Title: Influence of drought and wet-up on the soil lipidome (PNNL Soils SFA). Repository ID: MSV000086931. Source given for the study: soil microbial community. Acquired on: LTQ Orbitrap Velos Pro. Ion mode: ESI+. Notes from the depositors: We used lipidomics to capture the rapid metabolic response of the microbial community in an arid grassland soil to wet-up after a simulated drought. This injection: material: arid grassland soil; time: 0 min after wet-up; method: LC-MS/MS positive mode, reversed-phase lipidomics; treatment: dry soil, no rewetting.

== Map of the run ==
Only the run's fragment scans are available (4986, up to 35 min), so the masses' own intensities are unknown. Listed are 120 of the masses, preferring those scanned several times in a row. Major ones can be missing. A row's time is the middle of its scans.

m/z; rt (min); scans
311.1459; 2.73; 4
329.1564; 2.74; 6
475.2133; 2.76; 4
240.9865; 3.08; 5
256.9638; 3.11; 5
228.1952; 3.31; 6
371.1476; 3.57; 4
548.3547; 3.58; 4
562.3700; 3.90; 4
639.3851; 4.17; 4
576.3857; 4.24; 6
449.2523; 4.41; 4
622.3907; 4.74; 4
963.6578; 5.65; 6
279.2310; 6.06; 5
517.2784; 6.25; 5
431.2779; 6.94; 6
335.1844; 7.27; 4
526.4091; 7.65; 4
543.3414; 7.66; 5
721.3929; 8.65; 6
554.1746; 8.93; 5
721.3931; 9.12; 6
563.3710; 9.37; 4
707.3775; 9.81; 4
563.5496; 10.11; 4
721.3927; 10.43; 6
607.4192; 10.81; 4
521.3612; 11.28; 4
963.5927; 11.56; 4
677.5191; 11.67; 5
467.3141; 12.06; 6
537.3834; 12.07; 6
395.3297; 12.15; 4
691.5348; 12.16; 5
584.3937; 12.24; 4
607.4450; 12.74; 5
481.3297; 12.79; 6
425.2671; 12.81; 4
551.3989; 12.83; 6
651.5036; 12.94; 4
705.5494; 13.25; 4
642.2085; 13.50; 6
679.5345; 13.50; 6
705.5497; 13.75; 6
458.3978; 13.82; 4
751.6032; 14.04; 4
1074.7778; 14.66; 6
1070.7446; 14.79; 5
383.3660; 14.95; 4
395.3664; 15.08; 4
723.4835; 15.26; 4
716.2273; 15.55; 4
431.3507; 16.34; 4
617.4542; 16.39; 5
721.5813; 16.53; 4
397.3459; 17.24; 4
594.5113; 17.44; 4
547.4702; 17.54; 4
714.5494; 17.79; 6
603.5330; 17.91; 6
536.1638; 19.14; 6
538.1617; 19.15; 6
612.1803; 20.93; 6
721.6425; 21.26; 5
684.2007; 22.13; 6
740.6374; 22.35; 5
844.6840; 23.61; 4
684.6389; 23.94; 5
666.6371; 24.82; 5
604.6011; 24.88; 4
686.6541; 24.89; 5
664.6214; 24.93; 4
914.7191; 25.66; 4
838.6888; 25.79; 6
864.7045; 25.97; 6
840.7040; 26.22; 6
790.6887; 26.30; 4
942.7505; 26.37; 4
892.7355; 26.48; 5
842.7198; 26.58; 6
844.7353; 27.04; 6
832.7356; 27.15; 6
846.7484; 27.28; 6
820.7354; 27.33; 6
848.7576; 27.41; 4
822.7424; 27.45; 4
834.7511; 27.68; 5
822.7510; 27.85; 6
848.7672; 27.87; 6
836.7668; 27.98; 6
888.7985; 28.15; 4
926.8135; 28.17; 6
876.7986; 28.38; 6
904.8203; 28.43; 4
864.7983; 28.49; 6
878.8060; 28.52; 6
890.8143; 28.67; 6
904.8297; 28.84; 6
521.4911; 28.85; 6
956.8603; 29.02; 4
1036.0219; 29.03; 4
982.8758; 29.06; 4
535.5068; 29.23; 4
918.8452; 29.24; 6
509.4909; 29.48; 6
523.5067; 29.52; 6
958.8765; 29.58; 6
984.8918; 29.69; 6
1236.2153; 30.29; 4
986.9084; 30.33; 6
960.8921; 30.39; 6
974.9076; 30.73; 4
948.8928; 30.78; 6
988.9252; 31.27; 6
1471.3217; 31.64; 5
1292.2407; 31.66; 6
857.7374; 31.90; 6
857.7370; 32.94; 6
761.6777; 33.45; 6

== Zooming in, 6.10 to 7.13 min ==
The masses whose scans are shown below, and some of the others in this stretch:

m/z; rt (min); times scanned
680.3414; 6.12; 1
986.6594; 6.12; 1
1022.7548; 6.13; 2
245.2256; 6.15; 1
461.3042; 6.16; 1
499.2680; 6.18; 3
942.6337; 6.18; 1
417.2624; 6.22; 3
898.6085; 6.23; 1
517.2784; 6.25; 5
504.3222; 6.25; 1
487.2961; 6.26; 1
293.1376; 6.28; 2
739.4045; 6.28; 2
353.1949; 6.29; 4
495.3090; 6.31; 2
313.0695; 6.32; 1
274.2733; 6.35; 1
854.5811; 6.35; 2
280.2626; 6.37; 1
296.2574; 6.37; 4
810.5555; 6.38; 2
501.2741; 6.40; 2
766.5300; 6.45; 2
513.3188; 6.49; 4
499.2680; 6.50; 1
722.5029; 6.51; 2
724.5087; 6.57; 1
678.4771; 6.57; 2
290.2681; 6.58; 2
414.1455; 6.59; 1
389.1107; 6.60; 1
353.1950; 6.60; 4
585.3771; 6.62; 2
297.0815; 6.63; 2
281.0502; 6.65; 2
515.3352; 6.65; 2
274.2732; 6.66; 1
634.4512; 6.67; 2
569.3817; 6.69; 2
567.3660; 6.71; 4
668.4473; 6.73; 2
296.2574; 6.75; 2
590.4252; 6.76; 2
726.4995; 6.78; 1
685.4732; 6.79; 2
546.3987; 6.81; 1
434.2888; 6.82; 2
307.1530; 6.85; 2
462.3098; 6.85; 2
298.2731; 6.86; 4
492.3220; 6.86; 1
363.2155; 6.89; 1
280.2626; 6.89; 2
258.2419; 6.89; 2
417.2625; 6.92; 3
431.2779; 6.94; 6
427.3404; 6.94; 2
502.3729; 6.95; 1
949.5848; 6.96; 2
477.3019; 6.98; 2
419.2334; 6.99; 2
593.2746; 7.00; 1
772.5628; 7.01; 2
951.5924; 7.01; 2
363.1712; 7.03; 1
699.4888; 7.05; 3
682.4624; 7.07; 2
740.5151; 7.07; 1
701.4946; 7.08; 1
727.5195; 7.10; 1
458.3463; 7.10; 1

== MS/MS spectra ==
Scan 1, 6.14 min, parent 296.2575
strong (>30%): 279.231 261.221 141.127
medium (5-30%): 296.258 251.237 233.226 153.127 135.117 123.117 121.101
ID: Ion formula C18H34NO2+; adduct and structure open.
Assigned peaks: 296.258 C18H34NO2+ precursor; 279.231 C18H31O2+; 261.221 C18H29O+; 251.237 C17H31O+; 233.226 C17H29+; 153.127 C10H17O+; 141.127 C9H17O+; 135.117 C10H15+; 123.117 C9H15+; 121.101 C9H13+

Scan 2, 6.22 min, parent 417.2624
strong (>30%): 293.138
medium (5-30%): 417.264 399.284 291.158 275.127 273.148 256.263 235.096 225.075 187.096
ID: Likely formula C25H36O5 ([M+H]+, ion C25H37O5+).
Chance of each structure for C25H36O5 [M+H]+: 44% Colupox a, CC(C)=CCC1(CC=C(C)C)C(=O)C(C(=O)C(C)C)=C2OC(C(C)(C)O)CC2=C1O; 17% CC(C)=CCC1(O)C(=O)C(CC=C(C)C)(CC=C(C)C)C(=O)C(C(=O)C(C)C)=C1O; 39% not listed
Assigned peaks: 417.264 C25H37O5+ precursor; 293.138 C16H21O5+; 291.158 C17H23O4+; 275.127 C16H19O4+; 273.148 C17H21O3+; 235.096 C13H15O4+; 225.075 C11H13O5+; 187.096 C9H15O4+

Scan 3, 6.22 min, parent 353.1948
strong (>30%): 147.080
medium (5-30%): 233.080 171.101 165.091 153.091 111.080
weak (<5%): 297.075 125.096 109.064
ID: Ion formula C19H29O6+; adduct and structure open.
Assigned peaks: 171.101 C9H15O3+; 165.091 C10H13O2+; 153.091 C9H13O2+; 147.080 C10H11O+; 111.080 C7H11O+

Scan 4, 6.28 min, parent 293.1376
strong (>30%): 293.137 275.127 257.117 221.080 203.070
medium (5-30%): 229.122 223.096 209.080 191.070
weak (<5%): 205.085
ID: Ion formula C16H21O5+; adduct and structure open.
Assigned peaks: 293.137 C16H21O5+ precursor; 275.127 C16H19O4+; 257.117 C16H17O3+; 229.122 C15H17O2+; 223.096 C12H15O4+; 221.080 C12H13O4+; 209.080 C11H13O4+; 205.085 C12H13O3+; 203.070 C12H11O3+; 191.070 C11H11O3+

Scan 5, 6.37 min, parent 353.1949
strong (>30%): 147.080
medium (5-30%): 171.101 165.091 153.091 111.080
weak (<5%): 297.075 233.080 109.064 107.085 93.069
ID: Likely formula C19H28O6 ([M+H]+, ion C19H29O6+).
Assigned peaks: 171.101 C9H15O3+; 165.091 C10H13O2+; 153.091 C9H13O2+; 147.080 C10H11O+; 111.080 C7H11O+

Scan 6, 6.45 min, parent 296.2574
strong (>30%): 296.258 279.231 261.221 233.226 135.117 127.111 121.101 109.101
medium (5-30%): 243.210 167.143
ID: Ion formula C18H34NO2+; adduct and structure open.
Assigned peaks: 296.258 C18H34NO2+ precursor; 279.231 C18H31O2+; 261.221 C18H29O+; 243.210 C18H27+; 233.226 C17H29+; 167.143 C11H19O+; 135.117 C10H15+; 127.111 C8H15O+; 121.101 C9H13+; 109.101 C8H13+

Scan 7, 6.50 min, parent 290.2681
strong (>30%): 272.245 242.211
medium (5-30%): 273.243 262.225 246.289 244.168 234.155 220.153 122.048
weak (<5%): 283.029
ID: Ion formula C16H36NO3+; adduct and structure open.
Chance of each structure for C16H32O3 [M+NH4]+: 26% hydroxyhexadecanoate, CCCCCCCCCCCCCCC(O)C(=O)O; 7% 16-hydroxypalmitic acid, O=C(O)CCCCCCCCCCCCCCCO; 67% not listed
Assigned peaks: 273.243 C16H33O3+; 242.211 C14H28NO2+

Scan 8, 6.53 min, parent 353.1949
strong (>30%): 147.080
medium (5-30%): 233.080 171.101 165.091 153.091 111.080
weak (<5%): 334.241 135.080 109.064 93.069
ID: Likely formula C19H28O6 ([M+H]+, ion C19H29O6+).
Assigned peaks: 171.101 C9H15O3+; 165.091 C10H13O2+; 153.091 C9H13O2+; 147.080 C10H11O+; 111.080 C7H11O+

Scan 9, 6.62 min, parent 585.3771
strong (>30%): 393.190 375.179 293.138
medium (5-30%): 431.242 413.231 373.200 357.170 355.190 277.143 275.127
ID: Likely formula C35H52O7 ([M+H]+, ion C35H53O7+).
Assigned peaks: 431.242 C25H35O6+; 413.231 C25H33O5+; 393.190 C21H29O7+; 375.179 C21H27O6+; 373.200 C22H29O5+; 357.170 C21H25O5+; 355.190 C22H27O4+; 293.138 C16H21O5+; 277.143 C16H21O4+; 275.127 C16H19O4+

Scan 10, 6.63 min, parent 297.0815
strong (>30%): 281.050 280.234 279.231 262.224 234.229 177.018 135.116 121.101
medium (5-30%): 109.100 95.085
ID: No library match. No formula scored well. By mass alone: 95.085 C7H11+.

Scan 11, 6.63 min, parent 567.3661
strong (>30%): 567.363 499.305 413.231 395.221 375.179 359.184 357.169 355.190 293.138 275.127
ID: Ion formula C35H51O6+; adduct and structure open.
Assigned peaks: 567.363 C35H51O6+ precursor; 499.305 C30H43O6+; 413.231 C25H33O5+; 395.221 C25H31O4+; 375.179 C21H27O6+; 359.184 C21H27O5+; 357.169 C21H25O5+; 355.190 C22H27O4+; 293.138 C16H21O5+; 275.127 C16H19O4+

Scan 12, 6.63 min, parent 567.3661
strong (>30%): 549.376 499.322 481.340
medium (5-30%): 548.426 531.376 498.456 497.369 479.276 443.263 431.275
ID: Ion formula C35H51O6+; adduct and structure open. A better scan would help confirm this. Some main peaks are unassigned, so the spectrum may be mixed.

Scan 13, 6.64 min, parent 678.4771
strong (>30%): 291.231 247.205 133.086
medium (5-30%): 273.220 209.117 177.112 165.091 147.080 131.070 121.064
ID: [M+NH4]+ of C35H64O11; a weak lead is CCCCCCCCCc1ccc(OCCOCCOCCOCCOCCOCCOCCOCCOCCOCCO)cc1 or something close to it. Class: Phenol ethers.
Chance of each structure for C35H64O11 [M+NH4]+: 34% CCCCCCCCCc1ccc(OCCOCCOCCOCCOCCOCCOCCOCCOCCOCCO)cc1; 6% CC(C)CC(C)CC(C)c1ccc(OCCOCCOCCOCCOCCOCCOCCOCCOCCOCCO)cc1; 6% CCC(C)CCC(CC)c1ccc(OCCOCCOCCOCCOCCOCCOCCOCCOCCOCCO)cc1; 4% CCCCCCC(C)(C)c1ccc(OCCOCCOCCOCCOCCOCCOCCOCCOCCOCCO)cc1; 3% CC(C)CCCCCCc1ccc(OCCOCCOCCOCCOCCOCCOCCOCCOCCOCCO)cc1; 47% not listed
Assigned peaks: 291.231 C19H31O2+; 273.220 C19H29O+; 247.205 C17H27O+; 209.117 C12H17O3+; 177.112 C8H17O4+; 165.091 C10H13O2+; 147.080 C10H11O+; 133.086 C6H13O3+; 131.070 C6H11O3+; 121.064 C8H9O+

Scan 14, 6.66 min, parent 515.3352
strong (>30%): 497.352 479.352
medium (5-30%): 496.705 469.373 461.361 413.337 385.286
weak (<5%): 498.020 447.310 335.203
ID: Ion formula C31H47O6+; adduct and structure open. A better scan would help confirm this. Some main peaks are unassigned, so the spectrum may be mixed.

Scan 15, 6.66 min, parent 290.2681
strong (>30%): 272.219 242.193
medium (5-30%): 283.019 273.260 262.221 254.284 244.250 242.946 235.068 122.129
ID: Best ion formula, uncertain: C16H36NO3+. Some main peaks are unassigned, so the spectrum may be mixed.

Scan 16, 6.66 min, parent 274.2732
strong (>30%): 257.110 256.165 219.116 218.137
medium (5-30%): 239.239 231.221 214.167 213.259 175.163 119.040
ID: Best ion formula, uncertain: C16H36NO2+. Some main peaks are unassigned, so the spectrum may be mixed.

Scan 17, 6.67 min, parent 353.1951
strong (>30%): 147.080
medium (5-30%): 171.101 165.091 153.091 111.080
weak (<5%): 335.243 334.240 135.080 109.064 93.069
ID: Likely formula C19H28O6 ([M+H]+, ion C19H29O6+).
Assigned peaks: 171.101 C9H15O3+; 165.091 C10H13O2+; 153.091 C9H13O2+; 147.080 C10H11O+; 111.080 C7H11O+

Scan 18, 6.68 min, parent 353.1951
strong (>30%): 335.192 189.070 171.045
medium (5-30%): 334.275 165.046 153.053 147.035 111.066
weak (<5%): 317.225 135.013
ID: Ion formula C19H29O6+; adduct and structure open. A better scan would help confirm this.

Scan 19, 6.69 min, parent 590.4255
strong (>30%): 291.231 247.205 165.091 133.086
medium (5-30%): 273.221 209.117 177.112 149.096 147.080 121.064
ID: [M+NH4]+ of C31H56O9; a weak lead is CCCCCCCCCc1ccc(OCCOCCOCCOCCOCCOCCOCCOCCO)cc1 or something close to it.
Chance of each structure for C31H56O9 [M+NH4]+: 32% CCCCCCCCCc1ccc(OCCOCCOCCOCCOCCOCCOCCOCCO)cc1; 6% CCCCCCC(C)(C)c1ccc(OCCOCCOCCOCCOCCOCCOCCOCCO)cc1; 4% CCC(C)CCC(CC)c1ccc(OCCOCCOCCOCCOCCOCCOCCOCCO)cc1; 4% CCCCC(CCCC)c1ccc(OCCOCCOCCOCCOCCOCCOCCOCCO)cc1; 3% CCCCCC(C)(CC)c1ccc(OCCOCCOCCOCCOCCOCCOCCOCCO)cc1; 51% not listed
Assigned peaks: 291.231 C19H31O2+; 273.221 C19H29O+; 247.205 C17H27O+; 209.117 C12H17O3+; 165.091 C10H13O2+; 149.096 C10H13O+; 147.080 C10H11O+; 121.064 C8H9O+

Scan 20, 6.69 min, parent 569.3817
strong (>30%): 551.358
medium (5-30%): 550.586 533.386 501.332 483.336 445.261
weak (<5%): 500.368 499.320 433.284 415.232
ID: Ion formula C35H53O6+; adduct and structure open. A better scan would help confirm this. Some main peaks are unassigned, so the spectrum may be mixed.

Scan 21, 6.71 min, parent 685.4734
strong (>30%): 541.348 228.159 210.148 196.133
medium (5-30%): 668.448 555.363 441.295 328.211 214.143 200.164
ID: Likely formula C35H61N3O9 ([M+NH4]+, ion C35H65N4O9+). Class: Peptidomimetics.
Chance of each structure for C35H61N3O9 [M+NH4]+: 10% Enniatin A1, CCC(C)C1C(=O)OC(C(C)C)C(=O)N(C)C(C(C)CC)C(=O)OC(C(C)C)C(=O)N(C)C(C(C)C)C(=O)OC(C(C)C)C(=O)N1C; 3% CCC(C)C1C(=O)OC(C(C)C)C(=O)N(C)C(CC(C)C)C(=O)OC(C(C)C)C(=O)N(C)C(C(C)C)C(=O)OC(C(C)C)C(=O)N1C; 87% not listed
Assigned peaks: 668.448 C35H62N3O9+; 555.363 C29H51N2O8+; 541.348 C28H49N2O8+; 441.295 C23H41N2O6+; 328.211 C17H30NO5+; 228.159 C12H22NO3+; 214.143 C11H20NO3+; 210.148 C12H20NO2+; 200.164 C11H22NO2+; 196.133 C11H18NO2+

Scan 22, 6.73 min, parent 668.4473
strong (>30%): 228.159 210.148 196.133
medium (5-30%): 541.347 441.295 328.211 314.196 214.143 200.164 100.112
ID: Elutes with scan 21, and together they fit one molecule, C35H61N3O9, as [M+NH4]+ there and [M+H]+ here. That would make the ion C35H62N3O9+.
Assigned peaks: 541.347 C28H49N2O8+; 441.295 C23H41N2O6+; 328.211 C17H30NO5+; 314.196 C16H28NO5+; 228.159 C12H22NO3+; 214.143 C11H20NO3+; 210.148 C12H20NO2+; 200.164 C11H22NO2+; 196.133 C11H18NO2+; 100.112 C6H14N+

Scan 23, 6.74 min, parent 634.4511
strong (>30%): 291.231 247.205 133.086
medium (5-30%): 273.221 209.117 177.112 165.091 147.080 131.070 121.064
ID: [M+NH4]+ of C33H60O10; best candidate, uncertain: Nonoxynol-9, CCCCCCCCCc1ccc(OCCOCCOCCOCCOCCOCCOCCOCCOCCO)cc1.
Chance of each structure for C33H60O10 [M+NH4]+: 52% Nonoxynol-9, CCCCCCCCCc1ccc(OCCOCCOCCOCCOCCOCCOCCOCCOCCO)cc1; 7% CCC(C)CCC(CC)c1ccc(OCCOCCOCCOCCOCCOCCOCCOCCOCCO)cc1; 6% CCC(C)CC(C)(CC)c1ccc(OCCOCCOCCOCCOCCOCCOCCOCCOCCO)cc1; 5% CCCCCCC(C)(C)c1ccc(OCCOCCOCCOCCOCCOCCOCCOCCOCCO)cc1; 30% not listed
Assigned peaks: 291.231 C19H31O2+; 273.221 C19H29O+; 247.205 C17H27O+; 209.117 C12H17O3+; 177.112 C8H17O4+; 165.091 C10H13O2+; 147.080 C10H11O+; 133.086 C6H13O3+; 131.070 C6H11O3+; 121.064 C8H9O+

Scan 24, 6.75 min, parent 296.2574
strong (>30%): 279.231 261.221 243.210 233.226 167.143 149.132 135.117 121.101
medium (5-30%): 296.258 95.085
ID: Ion formula C18H34NO2+; adduct and structure open.
Assigned peaks: 296.258 C18H34NO2+ precursor; 279.231 C18H31O2+; 261.221 C18H29O+; 243.210 C18H27+; 233.226 C17H29+; 167.143 C11H19O+; 149.132 C11H17+; 135.117 C10H15+; 121.101 C9H13+; 95.085 C7H11+

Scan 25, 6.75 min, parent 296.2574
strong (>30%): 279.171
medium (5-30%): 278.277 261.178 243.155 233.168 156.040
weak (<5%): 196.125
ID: Best ion formula, uncertain: C18H34NO2+. Some main peaks are unassigned, so the spectrum may be mixed.

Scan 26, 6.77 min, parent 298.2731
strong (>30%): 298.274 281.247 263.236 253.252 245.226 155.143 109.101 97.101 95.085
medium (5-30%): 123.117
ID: Ion formula C18H36NO2+; adduct and structure open.
Assigned peaks: 298.274 C18H36NO2+ precursor; 281.247 C18H33O2+; 263.236 C18H31O+; 253.252 C17H33O+; 245.226 C18H29+; 155.143 C10H19O+; 123.117 C9H15+; 109.101 C8H13+; 97.101 C7H13+; 95.085 C7H11+

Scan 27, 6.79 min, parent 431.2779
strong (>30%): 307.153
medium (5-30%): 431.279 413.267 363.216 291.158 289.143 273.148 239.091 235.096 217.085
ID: Likely formula C26H38O5 ([M+H]+, ion C26H39O5+).
Chance of each structure for C26H38O5 [M+H]+: 19% Lupulone C, CC(C)=CCC1(CC=C(C)C)C(=O)C(C(=O)CC(C)C)=C2OC(C(C)(C)O)CC2=C1O; 6% CC(C)=CCC1=C2OC(C(C)(C)O)CC2(CC=C(C)C)C(=O)C(C(=O)CC(C)C)=C1O; 4% CCC(C)C(=O)C1=C(O)C(CC=C(C)C)=C2OC(C(C)(C)O)CC2(CC=C(C)C)C1=O (in silico); 3% CCC(C)C(=O)C1=C2OC(C(C)(C)O)CC2=C(O)C(CC=C(C)C)(CC=C(C)C)C1=O; 68% not listed
Assigned peaks: 431.279 C26H39O5+ precursor; 413.267 C26H37O4+; 363.216 C21H31O5+; 307.153 C17H23O5+; 291.158 C17H23O4+; 289.143 C17H21O4+; 273.148 C17H21O3+; 239.091 C12H15O5+; 235.096 C13H15O4+; 217.085 C13H13O3+

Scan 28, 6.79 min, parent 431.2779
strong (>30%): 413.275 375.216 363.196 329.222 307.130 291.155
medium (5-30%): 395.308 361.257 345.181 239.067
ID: Ion formula C26H39O5+; adduct and structure open. A better scan would help confirm this. Some main peaks are unassigned, so the spectrum may be mixed.

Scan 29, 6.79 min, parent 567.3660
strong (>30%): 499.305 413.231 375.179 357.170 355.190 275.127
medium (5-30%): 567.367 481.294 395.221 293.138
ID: Ion formula C35H51O6+; adduct and structure open.
Assigned peaks: 567.367 C35H51O6+ precursor; 499.305 C30H43O6+; 481.294 C30H41O5+; 413.231 C25H33O5+; 395.221 C25H31O4+; 375.179 C21H27O6+; 357.170 C21H25O5+; 355.190 C22H27O4+; 293.138 C16H21O5+; 275.127 C16H19O4+

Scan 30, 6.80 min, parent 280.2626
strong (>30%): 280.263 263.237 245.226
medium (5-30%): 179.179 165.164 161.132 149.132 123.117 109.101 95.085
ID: Ion formula C18H34NO+; adduct and structure open.
Assigned peaks: 280.263 C18H34NO+ precursor; 263.237 C18H31O+; 245.226 C18H29+; 179.179 C13H23+; 165.164 C12H21+; 149.132 C11H17+; 123.117 C9H15+; 109.101 C8H13+; 95.085 C7H11+

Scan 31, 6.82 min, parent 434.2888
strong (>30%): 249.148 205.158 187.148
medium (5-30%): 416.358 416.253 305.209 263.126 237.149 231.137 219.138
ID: Best ion formula, uncertain: C25H40NO5+.
Assigned peaks: 305.209 C19H29O3+; 263.126 C15H19O4+; 249.148 C15H21O3+; 237.149 C14H21O3+; 231.137 C15H19O2+; 219.138 C14H19O2+; 205.158 C14H21O+; 187.148 C14H19+

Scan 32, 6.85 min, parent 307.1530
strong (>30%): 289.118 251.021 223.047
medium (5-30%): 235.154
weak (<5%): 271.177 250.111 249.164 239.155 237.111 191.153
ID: Ion formula C17H23O5+; adduct and structure open. A better scan would help confirm this. Some main peaks are unassigned, so the spectrum may be mixed.

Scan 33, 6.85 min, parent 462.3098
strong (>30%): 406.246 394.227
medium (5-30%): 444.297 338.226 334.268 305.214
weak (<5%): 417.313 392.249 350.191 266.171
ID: [M+H]+ of C29H39N3O2, probably echinulin, C=CC(C)(C)c1[nH]c2c(CC=C(C)C)cc(CC=C(C)C)cc2c1CC1N=C(O)C(C)N=C1O. Class: Carboxylic acids and derivatives. A better scan would help confirm this.
Chance of each structure for C29H39N3O2 [M+H]+: 82% echinulin, C=CC(C)(C)c1[nH]c2c(CC=C(C)C)cc(CC=C(C)C)cc2c1CC1N=C(O)C(C)N=C1O; 18% not listed
Assigned peaks: 406.246 C25H32N3O2+

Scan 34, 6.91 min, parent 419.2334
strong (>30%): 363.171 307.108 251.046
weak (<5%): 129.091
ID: Likely formula C24H35O4P ([M+H]+, ion C24H36O4P+). Class: Organic phosphoric acids and derivatives.
Assigned peaks: 363.171 C20H28O4P+; 307.108 C16H20O4P+; 251.046 C12H12O4P+

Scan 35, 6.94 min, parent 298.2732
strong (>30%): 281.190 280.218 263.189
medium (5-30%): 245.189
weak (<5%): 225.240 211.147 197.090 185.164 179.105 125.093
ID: Best ion formula, uncertain: C18H36NO2+. Some main peaks are unassigned, so the spectrum may be mixed.

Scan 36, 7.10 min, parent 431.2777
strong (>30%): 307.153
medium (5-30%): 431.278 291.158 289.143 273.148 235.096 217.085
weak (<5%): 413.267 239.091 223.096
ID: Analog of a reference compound (CCC(C)C(=O)C1C(=O)C(C)=C2OC(C(C)(O)CCC=C(C)C)CC2(CC=C(C)C)C1=O); mass difference -14.0157, -CH2. (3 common, 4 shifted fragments) That gives C26H38O5 ([M+H]+). The scaffold is a hypothesis.
Assigned peaks: 431.278 C26H39O5+ precursor; 307.153 C17H23O5+; 289.143 C17H21O4+; 273.148 C17H21O3+; 235.096 C13H15O4+; 223.096 C12H15O4+; 217.085 C13H13O3+

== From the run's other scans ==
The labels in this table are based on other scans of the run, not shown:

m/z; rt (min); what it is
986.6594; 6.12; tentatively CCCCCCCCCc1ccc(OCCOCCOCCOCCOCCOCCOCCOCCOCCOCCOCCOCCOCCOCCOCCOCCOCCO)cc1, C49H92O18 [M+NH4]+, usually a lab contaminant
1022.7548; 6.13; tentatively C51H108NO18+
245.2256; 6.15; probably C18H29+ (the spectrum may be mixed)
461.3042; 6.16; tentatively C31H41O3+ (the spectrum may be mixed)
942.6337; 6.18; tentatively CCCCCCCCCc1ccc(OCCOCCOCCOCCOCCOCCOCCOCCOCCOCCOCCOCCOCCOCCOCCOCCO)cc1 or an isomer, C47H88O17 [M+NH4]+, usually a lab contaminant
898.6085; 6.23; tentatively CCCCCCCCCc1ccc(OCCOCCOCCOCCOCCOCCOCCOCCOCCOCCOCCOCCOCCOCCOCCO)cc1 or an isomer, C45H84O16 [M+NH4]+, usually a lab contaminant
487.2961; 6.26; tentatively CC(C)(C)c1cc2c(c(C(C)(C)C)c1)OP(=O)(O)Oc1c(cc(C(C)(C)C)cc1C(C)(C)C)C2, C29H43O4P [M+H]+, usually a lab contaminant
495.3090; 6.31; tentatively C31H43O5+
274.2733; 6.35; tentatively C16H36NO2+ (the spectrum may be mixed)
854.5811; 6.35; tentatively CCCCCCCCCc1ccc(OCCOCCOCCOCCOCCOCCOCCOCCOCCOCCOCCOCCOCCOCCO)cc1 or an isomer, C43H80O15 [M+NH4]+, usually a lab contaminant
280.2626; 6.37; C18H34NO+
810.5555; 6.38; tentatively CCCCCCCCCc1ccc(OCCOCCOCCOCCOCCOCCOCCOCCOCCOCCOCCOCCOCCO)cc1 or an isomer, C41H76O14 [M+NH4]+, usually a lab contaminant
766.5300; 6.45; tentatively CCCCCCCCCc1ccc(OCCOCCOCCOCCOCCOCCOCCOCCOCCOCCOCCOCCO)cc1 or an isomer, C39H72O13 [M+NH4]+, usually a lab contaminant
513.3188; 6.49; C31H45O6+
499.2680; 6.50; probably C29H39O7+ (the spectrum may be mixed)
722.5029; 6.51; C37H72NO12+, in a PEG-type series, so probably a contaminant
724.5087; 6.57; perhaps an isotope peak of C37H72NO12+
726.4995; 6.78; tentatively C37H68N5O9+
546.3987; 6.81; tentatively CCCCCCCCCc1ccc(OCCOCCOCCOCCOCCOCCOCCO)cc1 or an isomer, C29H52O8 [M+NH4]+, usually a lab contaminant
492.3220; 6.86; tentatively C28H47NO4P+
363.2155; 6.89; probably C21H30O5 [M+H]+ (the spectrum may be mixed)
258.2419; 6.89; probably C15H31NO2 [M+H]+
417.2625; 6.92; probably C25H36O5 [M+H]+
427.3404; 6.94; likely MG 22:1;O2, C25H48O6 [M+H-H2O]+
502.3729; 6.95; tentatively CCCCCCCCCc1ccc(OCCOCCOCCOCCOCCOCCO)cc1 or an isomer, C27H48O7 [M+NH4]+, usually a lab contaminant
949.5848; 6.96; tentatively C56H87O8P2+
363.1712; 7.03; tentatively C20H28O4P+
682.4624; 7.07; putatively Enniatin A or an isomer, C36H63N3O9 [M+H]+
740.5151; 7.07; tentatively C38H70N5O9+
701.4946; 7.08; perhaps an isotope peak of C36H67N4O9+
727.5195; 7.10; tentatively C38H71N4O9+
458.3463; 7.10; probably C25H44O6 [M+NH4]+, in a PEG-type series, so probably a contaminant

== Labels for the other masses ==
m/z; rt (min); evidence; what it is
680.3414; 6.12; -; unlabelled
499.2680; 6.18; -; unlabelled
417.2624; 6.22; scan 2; probably C25H36O5 [M+H]+
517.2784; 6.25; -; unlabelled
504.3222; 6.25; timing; probably [M+NH4]+ of the molecule that gives 487.2961 (C29H43O4P), usually a lab contaminant
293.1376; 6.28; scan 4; C16H21O5+
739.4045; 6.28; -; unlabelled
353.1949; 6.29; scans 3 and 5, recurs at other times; probably C19H28O6 [M+H]+ (perhaps background, or a peak's tail)
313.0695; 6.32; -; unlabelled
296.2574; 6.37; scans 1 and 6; C18H34NO2+
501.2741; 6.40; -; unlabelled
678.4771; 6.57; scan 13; tentatively CCCCCCCCCc1ccc(OCCOCCOCCOCCOCCOCCOCCOCCOCCOCCO)cc1 or an isomer, C35H64O11 [M+NH4]+, usually a lab contaminant
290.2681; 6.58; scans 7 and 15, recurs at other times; C16H36NO3+ (perhaps background, or a peak's tail)
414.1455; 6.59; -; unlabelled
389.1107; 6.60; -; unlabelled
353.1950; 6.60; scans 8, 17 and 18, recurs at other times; probably C19H28O6 [M+H]+ (perhaps background, or a peak's tail)
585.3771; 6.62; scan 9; probably C35H52O7 [M+H]+
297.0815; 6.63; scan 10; unlabelled
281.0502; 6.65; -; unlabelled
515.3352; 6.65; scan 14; probably C31H47O6+ (the spectrum may be mixed)
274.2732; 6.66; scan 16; tentatively C16H36NO2+ (the spectrum may be mixed)
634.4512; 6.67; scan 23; tentatively Nonoxynol-9, C33H60O10 [M+NH4]+, usually a lab contaminant
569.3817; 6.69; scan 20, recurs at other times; probably C35H53O6+ (the spectrum may be mixed) (perhaps background, or a peak's tail)
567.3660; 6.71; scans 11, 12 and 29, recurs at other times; C35H51O6+ (perhaps background, or a peak's tail)
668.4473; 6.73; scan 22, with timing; probably [M+H]+ of the molecule that gives 685.4732 (C35H61N3O9)
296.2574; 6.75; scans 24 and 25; C18H34NO2+
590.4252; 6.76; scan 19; tentatively CCCCCCCCCc1ccc(OCCOCCOCCOCCOCCOCCOCCOCCO)cc1 or an isomer, C31H56O9 [M+NH4]+, usually a lab contaminant
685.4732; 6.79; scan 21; probably C35H61N3O9 [M+NH4]+
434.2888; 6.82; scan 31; tentatively C25H40NO5+
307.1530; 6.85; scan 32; probably C17H23O5+ (the spectrum may be mixed)
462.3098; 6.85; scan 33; likely echinulin, C29H39N3O2 [M+H]+
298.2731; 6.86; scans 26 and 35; C18H36NO2+
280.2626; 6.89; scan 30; C18H34NO+
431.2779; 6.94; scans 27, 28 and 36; probably C26H38O5 [M+H]+
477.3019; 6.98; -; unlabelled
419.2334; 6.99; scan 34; probably C24H35O4P [M+H]+
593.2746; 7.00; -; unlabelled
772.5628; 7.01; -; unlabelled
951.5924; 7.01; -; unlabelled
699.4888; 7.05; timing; probably [M+NH4]+ of the molecule that gives 682.4624 (putatively Enniatin A or an isomer)

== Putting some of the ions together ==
- At 6.26 min, 2 masses probably come from one molecule, tentatively CC(C)(C)c1cc2c(c(C(C)(C)C)c1)OP(=O)(O)Oc1c(cc(C(C)(C)C)cc1C(C)(C)C)C2 (C29H43O4P), usually a lab contaminant: 487.2961 [M+H]+ and 504.3222 [M+NH4]+.
- At 6.79 min, 2 masses probably come from one molecule, C35H61N3O9: 685.4732 [M+NH4]+ and 668.4473 [M+H]+.
- At 7.07 min, 2 masses probably come from one molecule, putatively Enniatin A or an isomer (C36H63N3O9): 682.4624 [M+H]+ and 699.4888 [M+NH4]+.